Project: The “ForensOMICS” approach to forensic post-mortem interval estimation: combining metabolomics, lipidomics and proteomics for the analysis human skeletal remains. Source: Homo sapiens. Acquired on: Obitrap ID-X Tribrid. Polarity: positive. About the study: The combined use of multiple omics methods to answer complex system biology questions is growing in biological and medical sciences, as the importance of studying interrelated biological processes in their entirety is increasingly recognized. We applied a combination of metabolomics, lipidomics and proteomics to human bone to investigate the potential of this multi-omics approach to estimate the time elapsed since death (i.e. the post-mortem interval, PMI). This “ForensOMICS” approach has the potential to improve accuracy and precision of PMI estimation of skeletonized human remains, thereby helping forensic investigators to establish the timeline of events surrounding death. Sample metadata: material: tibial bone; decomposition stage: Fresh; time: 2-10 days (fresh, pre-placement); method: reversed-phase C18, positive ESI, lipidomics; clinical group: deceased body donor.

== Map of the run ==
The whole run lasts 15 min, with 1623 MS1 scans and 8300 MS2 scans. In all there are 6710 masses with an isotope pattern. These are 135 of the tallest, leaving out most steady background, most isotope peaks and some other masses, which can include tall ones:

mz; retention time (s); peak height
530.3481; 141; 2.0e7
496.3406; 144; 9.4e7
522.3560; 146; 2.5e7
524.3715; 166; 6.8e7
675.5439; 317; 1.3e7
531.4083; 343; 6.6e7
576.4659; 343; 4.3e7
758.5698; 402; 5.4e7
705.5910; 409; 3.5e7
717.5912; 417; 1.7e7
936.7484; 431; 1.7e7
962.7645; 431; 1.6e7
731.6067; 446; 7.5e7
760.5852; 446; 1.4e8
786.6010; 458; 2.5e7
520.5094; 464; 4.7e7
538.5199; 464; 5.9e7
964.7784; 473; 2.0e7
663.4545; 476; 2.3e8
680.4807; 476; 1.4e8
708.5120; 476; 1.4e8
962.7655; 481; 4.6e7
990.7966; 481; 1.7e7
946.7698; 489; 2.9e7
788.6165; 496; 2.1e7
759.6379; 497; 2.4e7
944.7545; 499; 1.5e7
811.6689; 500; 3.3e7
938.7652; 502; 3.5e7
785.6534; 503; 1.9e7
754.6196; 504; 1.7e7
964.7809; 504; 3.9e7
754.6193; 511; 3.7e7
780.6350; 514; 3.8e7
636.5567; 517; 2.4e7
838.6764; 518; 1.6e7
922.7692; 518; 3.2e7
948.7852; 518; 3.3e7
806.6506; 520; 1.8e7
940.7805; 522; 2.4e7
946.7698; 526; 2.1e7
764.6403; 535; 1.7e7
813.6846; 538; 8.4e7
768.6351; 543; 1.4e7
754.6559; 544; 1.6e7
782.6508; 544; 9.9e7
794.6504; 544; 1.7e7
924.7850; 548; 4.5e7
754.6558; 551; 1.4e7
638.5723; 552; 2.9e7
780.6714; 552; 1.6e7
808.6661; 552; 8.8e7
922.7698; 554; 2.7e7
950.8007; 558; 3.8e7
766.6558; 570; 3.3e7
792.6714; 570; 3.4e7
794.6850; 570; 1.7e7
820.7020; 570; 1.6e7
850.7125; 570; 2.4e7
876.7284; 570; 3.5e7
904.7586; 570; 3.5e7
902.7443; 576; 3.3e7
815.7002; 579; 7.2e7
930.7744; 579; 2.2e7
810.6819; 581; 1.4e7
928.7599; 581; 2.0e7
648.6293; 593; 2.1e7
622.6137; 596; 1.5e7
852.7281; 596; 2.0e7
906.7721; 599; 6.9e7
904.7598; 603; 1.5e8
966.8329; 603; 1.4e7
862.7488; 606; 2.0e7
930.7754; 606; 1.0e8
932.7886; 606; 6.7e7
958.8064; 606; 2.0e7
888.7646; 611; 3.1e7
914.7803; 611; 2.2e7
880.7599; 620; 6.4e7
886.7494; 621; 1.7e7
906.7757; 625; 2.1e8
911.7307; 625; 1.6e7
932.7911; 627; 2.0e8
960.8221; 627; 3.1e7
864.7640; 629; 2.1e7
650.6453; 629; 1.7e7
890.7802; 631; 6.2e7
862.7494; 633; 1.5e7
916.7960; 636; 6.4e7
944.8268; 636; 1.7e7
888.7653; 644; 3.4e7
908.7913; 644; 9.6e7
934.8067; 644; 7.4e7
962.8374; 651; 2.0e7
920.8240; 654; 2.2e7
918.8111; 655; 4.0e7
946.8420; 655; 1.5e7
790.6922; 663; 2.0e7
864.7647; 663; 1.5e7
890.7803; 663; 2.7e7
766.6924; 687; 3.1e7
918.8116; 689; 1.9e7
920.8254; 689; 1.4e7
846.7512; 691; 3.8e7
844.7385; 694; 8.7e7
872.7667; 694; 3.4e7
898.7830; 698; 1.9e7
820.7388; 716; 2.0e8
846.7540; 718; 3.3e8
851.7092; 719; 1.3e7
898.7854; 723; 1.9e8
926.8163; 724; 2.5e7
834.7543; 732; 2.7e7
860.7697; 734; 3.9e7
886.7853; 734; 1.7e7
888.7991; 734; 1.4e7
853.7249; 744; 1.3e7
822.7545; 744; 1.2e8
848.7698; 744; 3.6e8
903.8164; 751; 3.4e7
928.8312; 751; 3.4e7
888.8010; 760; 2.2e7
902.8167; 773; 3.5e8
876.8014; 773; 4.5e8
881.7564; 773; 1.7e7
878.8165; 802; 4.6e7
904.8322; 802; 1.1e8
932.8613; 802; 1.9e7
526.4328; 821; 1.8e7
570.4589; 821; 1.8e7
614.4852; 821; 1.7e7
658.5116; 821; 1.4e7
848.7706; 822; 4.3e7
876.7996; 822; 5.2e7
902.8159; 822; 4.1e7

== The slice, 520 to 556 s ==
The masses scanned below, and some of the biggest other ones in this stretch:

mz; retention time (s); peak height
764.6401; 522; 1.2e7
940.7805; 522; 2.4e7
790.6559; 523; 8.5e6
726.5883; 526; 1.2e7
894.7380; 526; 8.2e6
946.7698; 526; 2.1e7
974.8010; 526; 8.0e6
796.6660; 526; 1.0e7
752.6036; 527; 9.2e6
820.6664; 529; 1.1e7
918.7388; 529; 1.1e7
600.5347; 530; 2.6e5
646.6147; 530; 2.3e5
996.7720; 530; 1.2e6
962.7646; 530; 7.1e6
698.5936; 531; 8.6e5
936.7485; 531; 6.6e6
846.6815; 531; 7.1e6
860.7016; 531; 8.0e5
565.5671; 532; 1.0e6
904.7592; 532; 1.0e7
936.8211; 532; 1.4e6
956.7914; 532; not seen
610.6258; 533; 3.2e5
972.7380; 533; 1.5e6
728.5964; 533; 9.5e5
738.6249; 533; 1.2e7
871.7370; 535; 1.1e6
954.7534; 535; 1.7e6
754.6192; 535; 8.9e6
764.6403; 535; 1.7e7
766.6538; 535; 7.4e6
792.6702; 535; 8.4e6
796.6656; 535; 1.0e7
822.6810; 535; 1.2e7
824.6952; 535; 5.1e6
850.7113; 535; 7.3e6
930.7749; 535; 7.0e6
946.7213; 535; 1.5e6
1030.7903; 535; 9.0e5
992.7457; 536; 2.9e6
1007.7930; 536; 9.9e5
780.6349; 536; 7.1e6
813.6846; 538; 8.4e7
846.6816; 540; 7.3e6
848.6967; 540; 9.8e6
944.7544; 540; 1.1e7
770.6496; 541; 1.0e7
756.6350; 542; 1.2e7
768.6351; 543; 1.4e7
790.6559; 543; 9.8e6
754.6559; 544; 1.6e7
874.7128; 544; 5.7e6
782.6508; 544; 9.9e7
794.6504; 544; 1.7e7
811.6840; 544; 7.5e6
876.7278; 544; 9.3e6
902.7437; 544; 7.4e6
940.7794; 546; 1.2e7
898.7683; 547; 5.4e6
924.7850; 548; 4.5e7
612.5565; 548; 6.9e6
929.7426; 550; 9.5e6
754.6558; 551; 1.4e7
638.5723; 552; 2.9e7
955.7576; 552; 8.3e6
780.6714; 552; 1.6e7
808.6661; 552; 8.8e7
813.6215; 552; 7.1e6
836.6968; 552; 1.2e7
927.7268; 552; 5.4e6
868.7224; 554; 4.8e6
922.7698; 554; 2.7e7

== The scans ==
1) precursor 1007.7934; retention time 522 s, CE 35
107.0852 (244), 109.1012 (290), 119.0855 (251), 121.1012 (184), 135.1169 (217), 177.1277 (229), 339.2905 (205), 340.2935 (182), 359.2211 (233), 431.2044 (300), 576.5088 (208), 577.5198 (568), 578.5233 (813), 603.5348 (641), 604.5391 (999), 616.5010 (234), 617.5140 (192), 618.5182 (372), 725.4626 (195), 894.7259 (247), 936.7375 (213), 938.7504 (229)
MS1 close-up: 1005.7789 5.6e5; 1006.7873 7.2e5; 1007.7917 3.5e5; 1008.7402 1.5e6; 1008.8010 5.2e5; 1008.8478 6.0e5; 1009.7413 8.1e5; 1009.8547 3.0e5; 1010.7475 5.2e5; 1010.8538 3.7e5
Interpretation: Fragments with one fitting formula: 135.1169 C10H15+, 119.0855 C9H11+, 109.1012 C8H13+, 107.0852 C8H11+. Formula: undetermined. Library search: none.

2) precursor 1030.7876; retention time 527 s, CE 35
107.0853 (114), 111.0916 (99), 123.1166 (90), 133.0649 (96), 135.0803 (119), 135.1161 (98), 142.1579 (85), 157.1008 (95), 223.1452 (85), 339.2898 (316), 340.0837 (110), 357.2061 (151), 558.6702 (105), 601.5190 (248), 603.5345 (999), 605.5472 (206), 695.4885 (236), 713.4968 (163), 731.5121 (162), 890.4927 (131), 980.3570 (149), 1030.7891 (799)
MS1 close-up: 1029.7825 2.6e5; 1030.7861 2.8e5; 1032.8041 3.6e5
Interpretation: Fragments with one fitting formula: 157.1008 C12H13+, 135.1161 C10H15+, 135.0803 C9H11O+, 123.1166 C9H15+, 111.0916 C6H11N2+, 107.0853 C8H11+. Formula: undetermined. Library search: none.

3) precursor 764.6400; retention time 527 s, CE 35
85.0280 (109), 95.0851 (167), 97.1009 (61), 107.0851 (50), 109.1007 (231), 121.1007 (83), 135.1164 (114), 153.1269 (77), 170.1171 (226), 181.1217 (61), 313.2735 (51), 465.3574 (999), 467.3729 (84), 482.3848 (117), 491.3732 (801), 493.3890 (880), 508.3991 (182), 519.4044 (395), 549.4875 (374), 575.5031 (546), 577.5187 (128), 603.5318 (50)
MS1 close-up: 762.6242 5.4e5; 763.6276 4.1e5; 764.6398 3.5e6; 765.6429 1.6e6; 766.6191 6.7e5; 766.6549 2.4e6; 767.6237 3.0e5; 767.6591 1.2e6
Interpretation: Ion formula C46H86NO7+; adduct and structure open. (p = 0.96). Likely class: Glycerolipids.
Peak formulas, by exact mass: 85.0280: C4H5O2+; 95.0851: C7H11+; 97.1009: C7H13+; 107.0851: C8H11+; 109.1007: C8H13+; 135.1164: C10H15+; 153.1269: C10H17O+; 170.1171: C9H16NO2+; 181.1217: C11H17O2+; 313.2735: C19H37O3+; 465.3574: C28H49O5+; 467.3729: C28H51O5+; 482.3848: C28H52NO5+; 491.3732: C30H51O5+; 493.3890: C30H53O5+; 508.3991: C30H54NO5+; 519.4044: C32H55O5+; 549.4875: C35H65O4+; 575.5031: C37H67O4+; 577.5187: C37H69O4+; 603.5318: C39H71O4+

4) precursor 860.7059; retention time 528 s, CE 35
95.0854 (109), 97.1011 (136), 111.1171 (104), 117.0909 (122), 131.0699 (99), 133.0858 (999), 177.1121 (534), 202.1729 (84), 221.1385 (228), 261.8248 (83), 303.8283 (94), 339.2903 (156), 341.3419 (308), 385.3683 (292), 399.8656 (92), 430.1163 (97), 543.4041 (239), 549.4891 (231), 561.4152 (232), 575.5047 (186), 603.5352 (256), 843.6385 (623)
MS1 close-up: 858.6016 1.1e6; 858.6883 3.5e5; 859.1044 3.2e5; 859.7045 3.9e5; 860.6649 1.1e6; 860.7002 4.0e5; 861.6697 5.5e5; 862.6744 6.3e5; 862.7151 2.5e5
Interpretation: Fragments with one fitting formula: 117.0909 C6H13O2+, 111.1171 C8H15+, 97.1011 C7H13+, 95.0854 C7H11+. Formula: undetermined. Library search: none. The spectrum may be mixed.

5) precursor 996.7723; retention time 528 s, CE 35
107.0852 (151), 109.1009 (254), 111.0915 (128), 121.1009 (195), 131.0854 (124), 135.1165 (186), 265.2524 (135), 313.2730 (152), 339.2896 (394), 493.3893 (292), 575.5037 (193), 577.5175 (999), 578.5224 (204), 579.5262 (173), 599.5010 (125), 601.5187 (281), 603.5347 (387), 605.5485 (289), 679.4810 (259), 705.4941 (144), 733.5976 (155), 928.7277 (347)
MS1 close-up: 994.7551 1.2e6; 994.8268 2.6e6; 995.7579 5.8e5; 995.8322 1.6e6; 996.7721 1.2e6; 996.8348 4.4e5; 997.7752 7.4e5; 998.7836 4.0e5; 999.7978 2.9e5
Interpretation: Fragments with one fitting formula: 135.1165 C10H15+, 131.0854 C10H11+, 111.0915 C6H11N2+, 109.1009 C8H13+, 107.0852 C8H11+. Formula: undetermined. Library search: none.

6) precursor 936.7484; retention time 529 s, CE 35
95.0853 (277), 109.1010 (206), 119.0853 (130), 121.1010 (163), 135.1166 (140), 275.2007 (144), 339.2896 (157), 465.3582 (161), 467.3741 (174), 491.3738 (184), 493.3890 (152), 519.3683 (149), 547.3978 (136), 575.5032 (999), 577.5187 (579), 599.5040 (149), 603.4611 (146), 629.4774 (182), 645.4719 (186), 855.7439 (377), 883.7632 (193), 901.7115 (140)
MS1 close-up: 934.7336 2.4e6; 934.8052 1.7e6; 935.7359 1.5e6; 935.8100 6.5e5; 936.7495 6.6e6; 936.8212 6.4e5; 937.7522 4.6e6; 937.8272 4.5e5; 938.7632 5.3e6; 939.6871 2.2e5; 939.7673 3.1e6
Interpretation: Losses from the precursor: H2O + NH3 to 901.7115. Fragments with one fitting formula: 135.1166 C10H15+, 119.0853 C9H11+, 109.1010 C8H13+, 95.0853 C7H11+. Formula: undetermined. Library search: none.

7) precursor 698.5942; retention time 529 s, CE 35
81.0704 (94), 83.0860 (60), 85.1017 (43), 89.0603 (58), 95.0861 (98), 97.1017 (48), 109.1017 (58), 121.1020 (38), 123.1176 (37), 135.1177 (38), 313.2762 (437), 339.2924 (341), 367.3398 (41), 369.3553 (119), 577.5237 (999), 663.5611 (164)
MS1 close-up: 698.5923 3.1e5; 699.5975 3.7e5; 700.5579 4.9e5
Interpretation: Fragments with one fitting formula: 109.1017 C8H13+, 95.0861 C7H11+, 89.0603 C4H9O2+, 83.0860 C6H11+, 81.0704 C6H9+. Formula: undetermined. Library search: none.

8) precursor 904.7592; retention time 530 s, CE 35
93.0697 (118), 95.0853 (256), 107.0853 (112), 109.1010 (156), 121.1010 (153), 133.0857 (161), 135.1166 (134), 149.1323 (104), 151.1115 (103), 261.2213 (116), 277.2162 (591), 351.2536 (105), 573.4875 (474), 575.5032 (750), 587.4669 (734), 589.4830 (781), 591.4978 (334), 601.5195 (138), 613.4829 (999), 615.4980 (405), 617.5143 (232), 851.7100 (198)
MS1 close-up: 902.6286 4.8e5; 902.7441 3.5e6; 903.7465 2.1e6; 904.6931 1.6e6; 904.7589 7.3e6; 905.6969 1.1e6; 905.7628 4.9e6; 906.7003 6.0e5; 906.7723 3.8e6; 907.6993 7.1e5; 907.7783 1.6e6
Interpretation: Ion formula C55H102NO8+; adduct and structure open. (p = 0.90). Likely class: Glycerolipids.
Peak formulas, by exact mass: 93.0697: C7H9+; 95.0853: C7H11+; 107.0853: C8H11+; 109.1010: C8H13+; 135.1166: C10H15+; 149.1323: C11H17+; 151.1115: C10H15O+; 261.2213: C18H29O+; 277.2162: C18H29O2+; 351.2536: C21H35O4+; 573.4875: C37H65O4+; 575.5032: C37H67O4+; 587.4669: C37H63O5+; 589.4830: C37H65O5+; 591.4978: C37H67O5+; 601.5195: C39H69O4+; 615.4980: C39H67O5+; 617.5143: C39H69O5+; 851.7100: C55H95O6+

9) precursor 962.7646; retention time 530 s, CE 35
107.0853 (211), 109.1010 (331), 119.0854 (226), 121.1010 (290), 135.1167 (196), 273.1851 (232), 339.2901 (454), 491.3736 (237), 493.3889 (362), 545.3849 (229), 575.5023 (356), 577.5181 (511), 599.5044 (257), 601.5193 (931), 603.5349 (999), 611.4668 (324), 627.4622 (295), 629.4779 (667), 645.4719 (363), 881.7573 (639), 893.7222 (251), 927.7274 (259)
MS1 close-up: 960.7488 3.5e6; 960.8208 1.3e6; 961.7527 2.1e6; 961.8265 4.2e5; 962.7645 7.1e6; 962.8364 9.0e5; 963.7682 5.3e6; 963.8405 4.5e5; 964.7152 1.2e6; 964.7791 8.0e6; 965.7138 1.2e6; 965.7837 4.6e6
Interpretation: Losses from the precursor: H2O + NH3 to 927.7274. Fragments with one fitting formula: 135.1167 C10H15+, 119.0854 C9H11+, 109.1010 C8H13+, 107.0853 C8H11+. Formula: undetermined. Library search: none.

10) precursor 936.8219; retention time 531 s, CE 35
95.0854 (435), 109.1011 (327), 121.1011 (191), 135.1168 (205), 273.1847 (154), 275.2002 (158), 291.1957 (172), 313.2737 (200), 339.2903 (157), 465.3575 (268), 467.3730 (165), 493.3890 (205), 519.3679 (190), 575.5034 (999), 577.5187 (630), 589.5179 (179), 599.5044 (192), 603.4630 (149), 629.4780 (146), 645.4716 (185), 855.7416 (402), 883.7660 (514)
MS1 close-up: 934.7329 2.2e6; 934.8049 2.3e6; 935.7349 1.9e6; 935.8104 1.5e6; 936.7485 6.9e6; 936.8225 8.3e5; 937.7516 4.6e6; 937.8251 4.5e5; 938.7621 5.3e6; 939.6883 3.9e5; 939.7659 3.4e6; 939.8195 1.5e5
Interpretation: Ion C57H110NO8+, likely [M+NH4]+ of C57H106O8; structure open. (p = 0.77) The spectrum may be mixed.
Peak formulas, by exact mass: 95.0854: C7H11+; 109.1011: C8H13+; 135.1168: C10H15+; 273.1847: C18H25O2+; 275.2002: C18H27O2+; 291.1957: C18H27O3+; 313.2737: C19H37O3+; 339.2903: C21H39O3+; 465.3575: C28H49O5+; 467.3730: C28H51O5+; 493.3890: C30H53O5+; 575.5034: C37H67O4+; 577.5187: C37H69O4+; 589.5179: C38H69O4+; 855.7416: C55H99O6+

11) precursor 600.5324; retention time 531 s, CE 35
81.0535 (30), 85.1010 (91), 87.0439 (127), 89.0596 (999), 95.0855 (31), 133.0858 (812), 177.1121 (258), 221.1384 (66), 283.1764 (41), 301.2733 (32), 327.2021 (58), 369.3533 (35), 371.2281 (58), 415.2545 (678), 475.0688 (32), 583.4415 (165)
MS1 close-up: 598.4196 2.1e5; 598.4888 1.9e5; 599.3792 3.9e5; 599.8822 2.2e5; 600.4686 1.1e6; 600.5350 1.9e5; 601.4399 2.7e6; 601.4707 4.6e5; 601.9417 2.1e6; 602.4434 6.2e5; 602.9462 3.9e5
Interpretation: Fragments with one fitting formula: 89.0596 C4H9O2+, 87.0439 C4H7O2+, 85.1010 C6H13+. Formula: undetermined. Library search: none. The spectrum may be mixed.

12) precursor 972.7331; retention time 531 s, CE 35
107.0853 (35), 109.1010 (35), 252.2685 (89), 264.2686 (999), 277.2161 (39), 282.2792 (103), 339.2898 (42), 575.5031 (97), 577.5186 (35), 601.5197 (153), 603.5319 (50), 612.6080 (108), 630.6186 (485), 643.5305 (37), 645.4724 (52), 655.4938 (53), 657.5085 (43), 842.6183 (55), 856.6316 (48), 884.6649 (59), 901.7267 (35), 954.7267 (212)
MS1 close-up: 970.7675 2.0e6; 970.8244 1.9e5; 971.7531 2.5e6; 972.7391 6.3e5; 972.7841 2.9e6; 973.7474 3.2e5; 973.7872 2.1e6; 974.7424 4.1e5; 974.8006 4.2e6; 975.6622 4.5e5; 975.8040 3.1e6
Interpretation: Ion C54H102NO13+, likely [M+H]+ of C54H101NO13; structure open. (p = 0.78) The spectrum may be mixed.
Peak formulas, by exact mass: 252.2685: C17H34N+; 264.2686: C18H34N+; 282.2792: C18H36NO+; 339.2898: C21H39O3+; 575.5031: C37H67O4+; 601.5197: C39H69O4+; 603.5319: C39H71O4+; 612.6080: C42H78NO+; 630.6186: C42H80NO2+; 856.6316: C51H86NO9+; 884.6649: C53H90NO9+; 954.7267: C54H100NO12+

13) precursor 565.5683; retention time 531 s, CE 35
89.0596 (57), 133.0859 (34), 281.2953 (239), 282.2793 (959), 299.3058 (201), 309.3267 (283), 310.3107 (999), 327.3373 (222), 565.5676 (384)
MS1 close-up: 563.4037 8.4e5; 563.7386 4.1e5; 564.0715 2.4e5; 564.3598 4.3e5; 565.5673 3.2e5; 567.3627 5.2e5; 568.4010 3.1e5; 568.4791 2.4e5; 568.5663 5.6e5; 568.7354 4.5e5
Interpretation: Likely N-[2-(hexadecanoylamino)ethyl]octadecanamide, CCCCCCCCCCCCCCCCCC(=O)NCCNC(=O)CCCCCCCCCCCCCCC or a close isomer (C36H72N2O2, [M+H]+). (p = 0.73). Likely class: Fatty Acyls.
Peak formulas, by exact mass: 281.2953: C18H37N2+; 282.2793: C18H36NO+; 299.3058: C18H39N2O+; 309.3267: C20H41N2+; 310.3107: C20H40NO+; 327.3373: C20H43N2O+; 565.5676: C36H73N2O2+ (precursor)

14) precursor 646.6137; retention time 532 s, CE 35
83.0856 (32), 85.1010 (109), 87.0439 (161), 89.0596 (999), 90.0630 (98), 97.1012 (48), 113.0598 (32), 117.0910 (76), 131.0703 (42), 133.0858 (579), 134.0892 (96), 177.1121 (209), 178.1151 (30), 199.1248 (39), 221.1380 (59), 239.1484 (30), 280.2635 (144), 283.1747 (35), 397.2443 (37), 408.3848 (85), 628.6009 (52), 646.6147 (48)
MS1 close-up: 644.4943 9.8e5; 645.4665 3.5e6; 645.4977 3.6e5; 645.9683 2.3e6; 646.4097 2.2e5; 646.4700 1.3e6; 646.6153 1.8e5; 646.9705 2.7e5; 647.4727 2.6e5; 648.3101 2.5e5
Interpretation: Tentative composition C42H80NO3+. (p = 0.54) The spectrum may be mixed.
Peak formulas, by exact mass: 85.1010: C6H13+; 87.0439: C4H7O2+; 97.1012: C7H13+; 117.0910: C6H13O2+; 131.0703: C6H11O3+; 280.2635: C18H34NO+; 408.3848: C26H50NO2+; 628.6009: C42H78NO2+; 646.6147: C42H80NO3+ (precursor)

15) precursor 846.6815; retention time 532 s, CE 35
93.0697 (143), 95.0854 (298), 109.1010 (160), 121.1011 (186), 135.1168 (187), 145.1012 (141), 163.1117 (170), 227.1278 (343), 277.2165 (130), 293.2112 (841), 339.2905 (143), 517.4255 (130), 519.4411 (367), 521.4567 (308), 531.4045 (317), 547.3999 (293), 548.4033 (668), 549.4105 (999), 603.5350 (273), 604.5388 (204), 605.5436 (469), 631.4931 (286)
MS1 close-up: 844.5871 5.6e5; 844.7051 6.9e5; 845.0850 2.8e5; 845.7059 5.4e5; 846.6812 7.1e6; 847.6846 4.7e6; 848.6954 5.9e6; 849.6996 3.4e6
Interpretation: Fragments with one fitting formula: 163.1117 C11H15O+, 145.1012 C11H13+, 135.1168 C10H15+, 109.1010 C8H13+, 95.0854 C7H11+, 93.0697 C7H9+. Formula: undetermined. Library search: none.

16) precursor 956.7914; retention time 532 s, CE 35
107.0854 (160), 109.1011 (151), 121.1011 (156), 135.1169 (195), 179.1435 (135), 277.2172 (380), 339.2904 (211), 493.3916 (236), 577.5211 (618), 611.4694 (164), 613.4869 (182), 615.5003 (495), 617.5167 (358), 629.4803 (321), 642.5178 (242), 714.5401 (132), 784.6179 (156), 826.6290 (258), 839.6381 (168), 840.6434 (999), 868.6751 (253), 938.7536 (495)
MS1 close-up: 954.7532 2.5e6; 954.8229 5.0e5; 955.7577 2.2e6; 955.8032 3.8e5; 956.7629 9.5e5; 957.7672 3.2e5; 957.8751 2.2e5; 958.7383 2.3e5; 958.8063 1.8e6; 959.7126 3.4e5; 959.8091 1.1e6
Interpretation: Tentative composition C59H106NO8+. (p = 0.65).
Peak formulas, by exact mass: 107.0854: C8H11+; 109.1011: C8H13+; 135.1169: C10H15+; 179.1435: C12H19O+; 277.2172: C18H29O2+; 339.2904: C21H39O3+; 493.3916: C33H51NO2+•; 611.4694: C39H63O5+; 615.5003: C39H67O5+; 617.5167: C39H69O5+; 629.4803: C39H65O6+; 642.5178: C41H70O5+•; 714.5401: C44H74O7+•; 784.6179: C49H84O7+•; 826.6290: C51H86O8+•; 840.6434: C52H88O8+•; 868.6751: C54H92O8+•; 938.7536: C59H102O8+•

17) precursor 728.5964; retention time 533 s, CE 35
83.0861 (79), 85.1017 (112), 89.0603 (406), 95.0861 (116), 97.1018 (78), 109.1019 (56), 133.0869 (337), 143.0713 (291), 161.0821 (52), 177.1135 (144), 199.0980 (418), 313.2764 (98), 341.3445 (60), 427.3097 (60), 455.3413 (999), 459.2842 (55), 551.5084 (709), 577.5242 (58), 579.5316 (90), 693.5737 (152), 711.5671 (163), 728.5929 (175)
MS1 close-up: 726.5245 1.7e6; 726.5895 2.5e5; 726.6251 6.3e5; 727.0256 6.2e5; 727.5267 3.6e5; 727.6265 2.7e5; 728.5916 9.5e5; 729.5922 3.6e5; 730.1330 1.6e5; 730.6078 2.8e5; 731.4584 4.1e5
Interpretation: Losses from the precursor: NH3 to 711.5671. Fragments with one fitting formula: 109.1019 C8H13+, 97.1018 C7H13+, 95.0861 C7H11+, 89.0603 C4H9O2+, 85.1017 C6H13+, 83.0861 C6H11+. Formula: undetermined. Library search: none.

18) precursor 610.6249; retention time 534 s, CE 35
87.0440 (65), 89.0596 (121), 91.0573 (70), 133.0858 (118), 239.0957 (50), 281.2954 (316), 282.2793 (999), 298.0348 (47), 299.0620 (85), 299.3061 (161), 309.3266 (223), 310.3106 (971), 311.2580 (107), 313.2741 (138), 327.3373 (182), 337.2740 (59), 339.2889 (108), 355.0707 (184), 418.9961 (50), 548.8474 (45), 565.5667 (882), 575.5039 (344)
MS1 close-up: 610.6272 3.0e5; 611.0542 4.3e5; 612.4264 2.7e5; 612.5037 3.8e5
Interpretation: Losses from the precursor: C2H7N to 565.5667. Fragments with one fitting formula: 89.0596 C4H9O2+, 87.0440 C4H7O2+. Formula: undetermined. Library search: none. The spectrum may be mixed.

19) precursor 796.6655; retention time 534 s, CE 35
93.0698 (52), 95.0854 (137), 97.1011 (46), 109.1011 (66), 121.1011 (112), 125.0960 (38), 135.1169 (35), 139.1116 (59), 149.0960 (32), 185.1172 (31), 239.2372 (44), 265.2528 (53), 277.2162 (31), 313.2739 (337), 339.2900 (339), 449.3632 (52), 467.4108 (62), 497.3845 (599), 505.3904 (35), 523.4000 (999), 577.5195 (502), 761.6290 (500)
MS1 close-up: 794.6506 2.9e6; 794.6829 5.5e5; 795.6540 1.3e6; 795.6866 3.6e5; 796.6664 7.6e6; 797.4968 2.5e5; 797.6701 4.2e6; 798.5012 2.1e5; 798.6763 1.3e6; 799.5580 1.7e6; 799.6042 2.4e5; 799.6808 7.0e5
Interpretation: Tentative composition C47H90NO8+.
Peak formulas, by exact mass: 93.0698: C7H9+; 95.0854: C7H11+; 97.1011: C7H13+; 109.1011: C8H13+; 139.1116: C9H15O+; 239.2372: C16H31O+; 265.2528: C18H33O+; 313.2739: C19H37O3+; 339.2900: C21H39O3+; 449.3632: C28H49O4+; 467.4108: C29H55O4+; 497.3845: C29H53O6+; 523.4000: C31H55O6+; 577.5195: C37H69O4+; 761.6290: C47H85O7+

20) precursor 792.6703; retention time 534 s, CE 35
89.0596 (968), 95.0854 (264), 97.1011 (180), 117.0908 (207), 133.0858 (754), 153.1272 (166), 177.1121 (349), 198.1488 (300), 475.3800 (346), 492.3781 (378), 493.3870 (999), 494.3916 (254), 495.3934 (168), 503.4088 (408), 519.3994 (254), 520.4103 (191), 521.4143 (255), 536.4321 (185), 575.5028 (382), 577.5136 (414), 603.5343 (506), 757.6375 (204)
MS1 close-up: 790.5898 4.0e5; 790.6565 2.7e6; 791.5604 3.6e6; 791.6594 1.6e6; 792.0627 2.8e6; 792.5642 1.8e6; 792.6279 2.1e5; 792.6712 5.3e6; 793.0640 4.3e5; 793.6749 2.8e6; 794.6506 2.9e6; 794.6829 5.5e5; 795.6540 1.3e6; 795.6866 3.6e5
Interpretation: Tentative composition C48H90NO7+. This ion alone may not settle the call. (p = 0.72).
Peak formulas, by exact mass: 95.0854: C7H11+; 97.1011: C7H13+; 117.0908: C6H13O2+; 153.1272: C10H17O+; 198.1488: C11H20NO2+; 475.3800: C30H51O4+; 492.3781: C30H52O5+•; 493.3870: C30H53O5+; 503.4088: C32H55O4+; 520.4103: C32H56O5+•; 536.4321: C32H58NO5+; 575.5028: C37H67O4+; 603.5343: C39H71O4+

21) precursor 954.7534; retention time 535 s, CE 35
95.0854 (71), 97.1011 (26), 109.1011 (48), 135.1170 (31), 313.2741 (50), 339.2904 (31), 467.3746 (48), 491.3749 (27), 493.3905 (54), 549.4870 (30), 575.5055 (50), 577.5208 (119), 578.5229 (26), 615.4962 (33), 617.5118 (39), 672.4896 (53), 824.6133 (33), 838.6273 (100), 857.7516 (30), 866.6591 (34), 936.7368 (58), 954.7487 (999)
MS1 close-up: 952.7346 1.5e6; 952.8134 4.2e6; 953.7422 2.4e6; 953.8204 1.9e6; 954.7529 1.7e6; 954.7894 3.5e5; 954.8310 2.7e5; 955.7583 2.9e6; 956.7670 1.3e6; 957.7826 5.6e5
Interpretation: Fragments with one fitting formula: 135.1170 C10H15+, 109.1011 C8H13+, 97.1011 C7H13+, 95.0854 C7H11+. Formula: undetermined. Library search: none.

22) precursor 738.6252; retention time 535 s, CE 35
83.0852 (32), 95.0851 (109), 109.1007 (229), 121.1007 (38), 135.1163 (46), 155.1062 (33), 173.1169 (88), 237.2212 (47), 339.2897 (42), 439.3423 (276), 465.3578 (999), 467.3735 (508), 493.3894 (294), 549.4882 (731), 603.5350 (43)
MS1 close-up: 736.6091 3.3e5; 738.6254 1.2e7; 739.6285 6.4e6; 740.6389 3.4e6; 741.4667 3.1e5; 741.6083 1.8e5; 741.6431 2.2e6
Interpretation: [M+NH4]+ of C44H80O7; a weak lead is CCCCCC=CCC=CCCCCCCCC(=O)OCC(CO)COC(=O)CCCC(=O)OC(CCCCCCCC)CCCCCCCC or something close to it. (p = 0.52).
Peak formulas, by exact mass: 95.0851: C7H11+; 109.1007: C8H13+; 135.1163: C10H15+; 173.1169: C9H17O3+; 237.2212: C16H29O+; 339.2897: C21H39O3+; 439.3423: C26H47O5+; 465.3578: C28H49O5+; 467.3735: C28H51O5+; 493.3894: C30H53O5+; 549.4882: C35H65O4+; 603.5350: C39H71O4+

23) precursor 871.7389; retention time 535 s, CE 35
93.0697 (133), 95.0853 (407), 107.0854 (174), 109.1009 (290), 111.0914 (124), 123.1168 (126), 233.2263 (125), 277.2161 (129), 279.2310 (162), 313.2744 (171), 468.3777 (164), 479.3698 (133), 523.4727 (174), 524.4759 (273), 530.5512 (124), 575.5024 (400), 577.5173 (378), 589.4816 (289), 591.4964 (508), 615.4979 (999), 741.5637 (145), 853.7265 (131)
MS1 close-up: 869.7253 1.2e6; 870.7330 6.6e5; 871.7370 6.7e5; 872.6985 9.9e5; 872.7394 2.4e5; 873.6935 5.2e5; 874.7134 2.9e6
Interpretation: Losses from the precursor: H2O to 853.7265. Fragments with one fitting formula: 123.1168 C9H15+, 111.0914 C6H11N2+, 109.1009 C8H13+, 107.0854 C8H11+, 95.0853 C7H11+, 93.0697 C7H9+. Formula: undetermined. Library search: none.

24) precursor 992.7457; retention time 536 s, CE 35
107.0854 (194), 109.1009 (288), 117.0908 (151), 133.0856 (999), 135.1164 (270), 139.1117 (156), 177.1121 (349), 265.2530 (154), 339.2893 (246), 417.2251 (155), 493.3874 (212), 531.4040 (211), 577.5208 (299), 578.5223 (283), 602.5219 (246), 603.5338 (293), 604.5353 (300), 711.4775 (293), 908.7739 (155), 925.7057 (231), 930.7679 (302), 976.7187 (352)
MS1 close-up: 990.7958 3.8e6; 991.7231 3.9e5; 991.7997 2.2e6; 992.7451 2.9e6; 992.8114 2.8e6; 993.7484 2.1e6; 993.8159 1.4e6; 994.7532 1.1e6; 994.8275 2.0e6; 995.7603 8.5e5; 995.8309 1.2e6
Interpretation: Fragments with one fitting formula: 139.1117 C9H15O+, 135.1164 C10H15+, 109.1009 C8H13+, 107.0854 C8H11+. Formula: undetermined. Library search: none.

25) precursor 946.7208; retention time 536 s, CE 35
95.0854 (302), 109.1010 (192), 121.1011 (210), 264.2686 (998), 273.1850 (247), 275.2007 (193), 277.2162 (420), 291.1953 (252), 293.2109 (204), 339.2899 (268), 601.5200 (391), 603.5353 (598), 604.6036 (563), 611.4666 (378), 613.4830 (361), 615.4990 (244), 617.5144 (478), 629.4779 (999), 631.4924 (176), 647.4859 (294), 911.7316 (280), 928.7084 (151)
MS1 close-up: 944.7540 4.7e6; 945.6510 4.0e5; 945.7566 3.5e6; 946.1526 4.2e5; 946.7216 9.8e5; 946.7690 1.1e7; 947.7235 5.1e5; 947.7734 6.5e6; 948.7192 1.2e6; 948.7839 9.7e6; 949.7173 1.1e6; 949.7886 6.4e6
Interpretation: Ion formula C52H100NO13+; adduct and structure open. (p = 0.92) Likely class: Sphingolipids. The spectrum may be mixed.
Peak formulas, by exact mass: 95.0854: C7H11+; 109.1010: C8H13+; 264.2686: C18H34N+; 273.1850: C18H25O2+; 275.2007: C18H27O2+; 277.2162: C18H29O2+; 291.1953: C18H27O3+; 293.2109: C18H29O3+; 339.2899: C21H39O3+; 603.5353: C39H71O4+; 604.6036: C40H78NO2+; 928.7084: C52H98NO12+

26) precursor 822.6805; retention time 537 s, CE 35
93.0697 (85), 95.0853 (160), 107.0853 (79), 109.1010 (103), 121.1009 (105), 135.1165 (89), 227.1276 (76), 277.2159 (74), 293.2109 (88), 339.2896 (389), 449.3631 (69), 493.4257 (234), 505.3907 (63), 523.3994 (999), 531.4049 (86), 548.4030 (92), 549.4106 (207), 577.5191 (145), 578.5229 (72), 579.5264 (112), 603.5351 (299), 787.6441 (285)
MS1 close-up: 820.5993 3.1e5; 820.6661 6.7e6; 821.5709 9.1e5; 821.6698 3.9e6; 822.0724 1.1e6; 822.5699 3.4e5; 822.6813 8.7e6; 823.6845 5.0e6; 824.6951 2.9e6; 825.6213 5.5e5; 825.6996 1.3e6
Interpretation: Tentative composition C49H92NO8+.
Peak formulas, by exact mass: 93.0697: C7H9+; 95.0853: C7H11+; 107.0853: C8H11+; 109.1010: C8H13+; 135.1165: C10H15+; 227.1276: C12H19O4+; 277.2159: C18H29O2+; 293.2109: C18H29O3+; 339.2896: C21H39O3+; 449.3631: C28H49O4+; 493.4257: C31H57O4+; 505.3907: C31H53O5+; 523.3994: C31H55O6+; 577.5191: C37H69O4+; 603.5351: C39H71O4+; 787.6441: C49H87O7+

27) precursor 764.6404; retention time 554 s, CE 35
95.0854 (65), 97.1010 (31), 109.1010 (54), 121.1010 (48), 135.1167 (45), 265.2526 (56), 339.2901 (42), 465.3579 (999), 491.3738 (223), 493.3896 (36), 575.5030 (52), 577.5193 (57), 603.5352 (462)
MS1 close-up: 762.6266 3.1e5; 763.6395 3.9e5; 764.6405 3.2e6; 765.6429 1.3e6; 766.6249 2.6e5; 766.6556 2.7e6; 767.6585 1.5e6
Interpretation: Tentative composition C46H86NO7+.
Peak formulas, by exact mass: 95.0854: C7H11+; 109.1010: C8H13+; 135.1167: C10H15+; 265.2526: C18H33O+; 339.2901: C21H39O3+; 465.3579: C28H49O5+; 491.3738: C30H51O5+; 575.5030: C37H67O4+; 577.5193: C37H69O4+; 603.5352: C39H71O4+

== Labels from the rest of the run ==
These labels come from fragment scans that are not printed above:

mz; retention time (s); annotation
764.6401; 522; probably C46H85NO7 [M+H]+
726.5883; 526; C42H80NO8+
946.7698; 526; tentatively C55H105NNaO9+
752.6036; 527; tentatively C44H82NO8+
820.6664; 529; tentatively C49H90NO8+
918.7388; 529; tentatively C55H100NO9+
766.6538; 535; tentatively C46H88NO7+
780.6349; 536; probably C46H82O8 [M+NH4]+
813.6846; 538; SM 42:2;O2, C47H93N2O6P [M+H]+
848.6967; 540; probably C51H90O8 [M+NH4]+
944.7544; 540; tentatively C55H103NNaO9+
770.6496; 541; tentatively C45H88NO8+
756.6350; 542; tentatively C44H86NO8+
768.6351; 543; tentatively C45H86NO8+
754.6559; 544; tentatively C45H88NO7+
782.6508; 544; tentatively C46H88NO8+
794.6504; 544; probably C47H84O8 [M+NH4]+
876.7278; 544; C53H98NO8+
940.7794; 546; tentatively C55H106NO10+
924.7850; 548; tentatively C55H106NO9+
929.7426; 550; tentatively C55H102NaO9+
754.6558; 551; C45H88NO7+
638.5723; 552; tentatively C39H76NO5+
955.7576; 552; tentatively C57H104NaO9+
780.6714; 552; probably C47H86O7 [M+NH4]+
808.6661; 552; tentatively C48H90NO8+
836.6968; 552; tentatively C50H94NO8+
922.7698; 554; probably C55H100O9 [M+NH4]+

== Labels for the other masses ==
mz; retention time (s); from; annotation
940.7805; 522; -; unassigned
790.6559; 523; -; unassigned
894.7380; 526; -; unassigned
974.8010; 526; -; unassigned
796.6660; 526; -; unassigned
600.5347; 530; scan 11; unassigned
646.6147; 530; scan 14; tentatively C42H80NO3+ (the spectrum may be mixed)
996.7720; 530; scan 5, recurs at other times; unassigned (perhaps background, or a peak's tail)
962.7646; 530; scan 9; unassigned
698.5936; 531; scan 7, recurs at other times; unassigned (perhaps background, or a peak's tail)
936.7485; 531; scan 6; unassigned
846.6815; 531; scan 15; unassigned
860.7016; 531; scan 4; unassigned
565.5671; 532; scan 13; likely N-[2-(hexadecanoylamino)ethyl]octadecanamide or an isomer, C36H72N2O2 [M+H]+, usually a lab contaminant
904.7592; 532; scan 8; C55H102NO8+
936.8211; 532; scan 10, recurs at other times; probably C57H106O8 [M+NH4]+ (the spectrum may be mixed) (perhaps background, or a peak's tail)
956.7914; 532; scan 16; tentatively C59H106NO8+ (not in the survey scan, so doubtful)
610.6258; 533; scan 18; unassigned
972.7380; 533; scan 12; probably C54H101NO13 [M+H]+ (the spectrum may be mixed)
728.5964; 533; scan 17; unassigned
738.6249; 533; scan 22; tentatively CCCCCC=CCC=CCCCCCCCC(=O)OCC(CO)COC(=O)CCCC(=O)OC(CCCCCCCC)CCCCCCCC or an isomer, C44H80O7 [M+NH4]+
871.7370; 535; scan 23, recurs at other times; unassigned (perhaps background, or a peak's tail)
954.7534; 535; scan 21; unassigned
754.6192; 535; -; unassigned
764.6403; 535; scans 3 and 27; C46H86NO7+
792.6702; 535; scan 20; tentatively C48H90NO7+
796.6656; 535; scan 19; tentatively C47H90NO8+
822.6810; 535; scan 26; tentatively C49H92NO8+
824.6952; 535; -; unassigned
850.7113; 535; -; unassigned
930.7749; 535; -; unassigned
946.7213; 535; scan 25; C52H100NO13+ (the spectrum may be mixed)
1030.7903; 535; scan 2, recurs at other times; unassigned (perhaps background, or a peak's tail)
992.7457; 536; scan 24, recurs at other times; unassigned (perhaps background, or a peak's tail)
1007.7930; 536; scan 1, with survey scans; probably an isotope peak of 1006.7890
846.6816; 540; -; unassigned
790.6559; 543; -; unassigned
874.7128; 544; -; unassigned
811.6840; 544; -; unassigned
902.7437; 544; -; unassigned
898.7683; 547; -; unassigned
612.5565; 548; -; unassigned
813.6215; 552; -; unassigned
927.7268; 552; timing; probably [M+Na]+ of the molecule that gives 922.7698 (C55H100O9)
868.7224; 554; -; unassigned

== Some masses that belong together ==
- At 554 s, 2 masses probably come from one molecule, C55H100O9: 922.7698 [M+NH4]+ and 927.7268 [M+Na]+.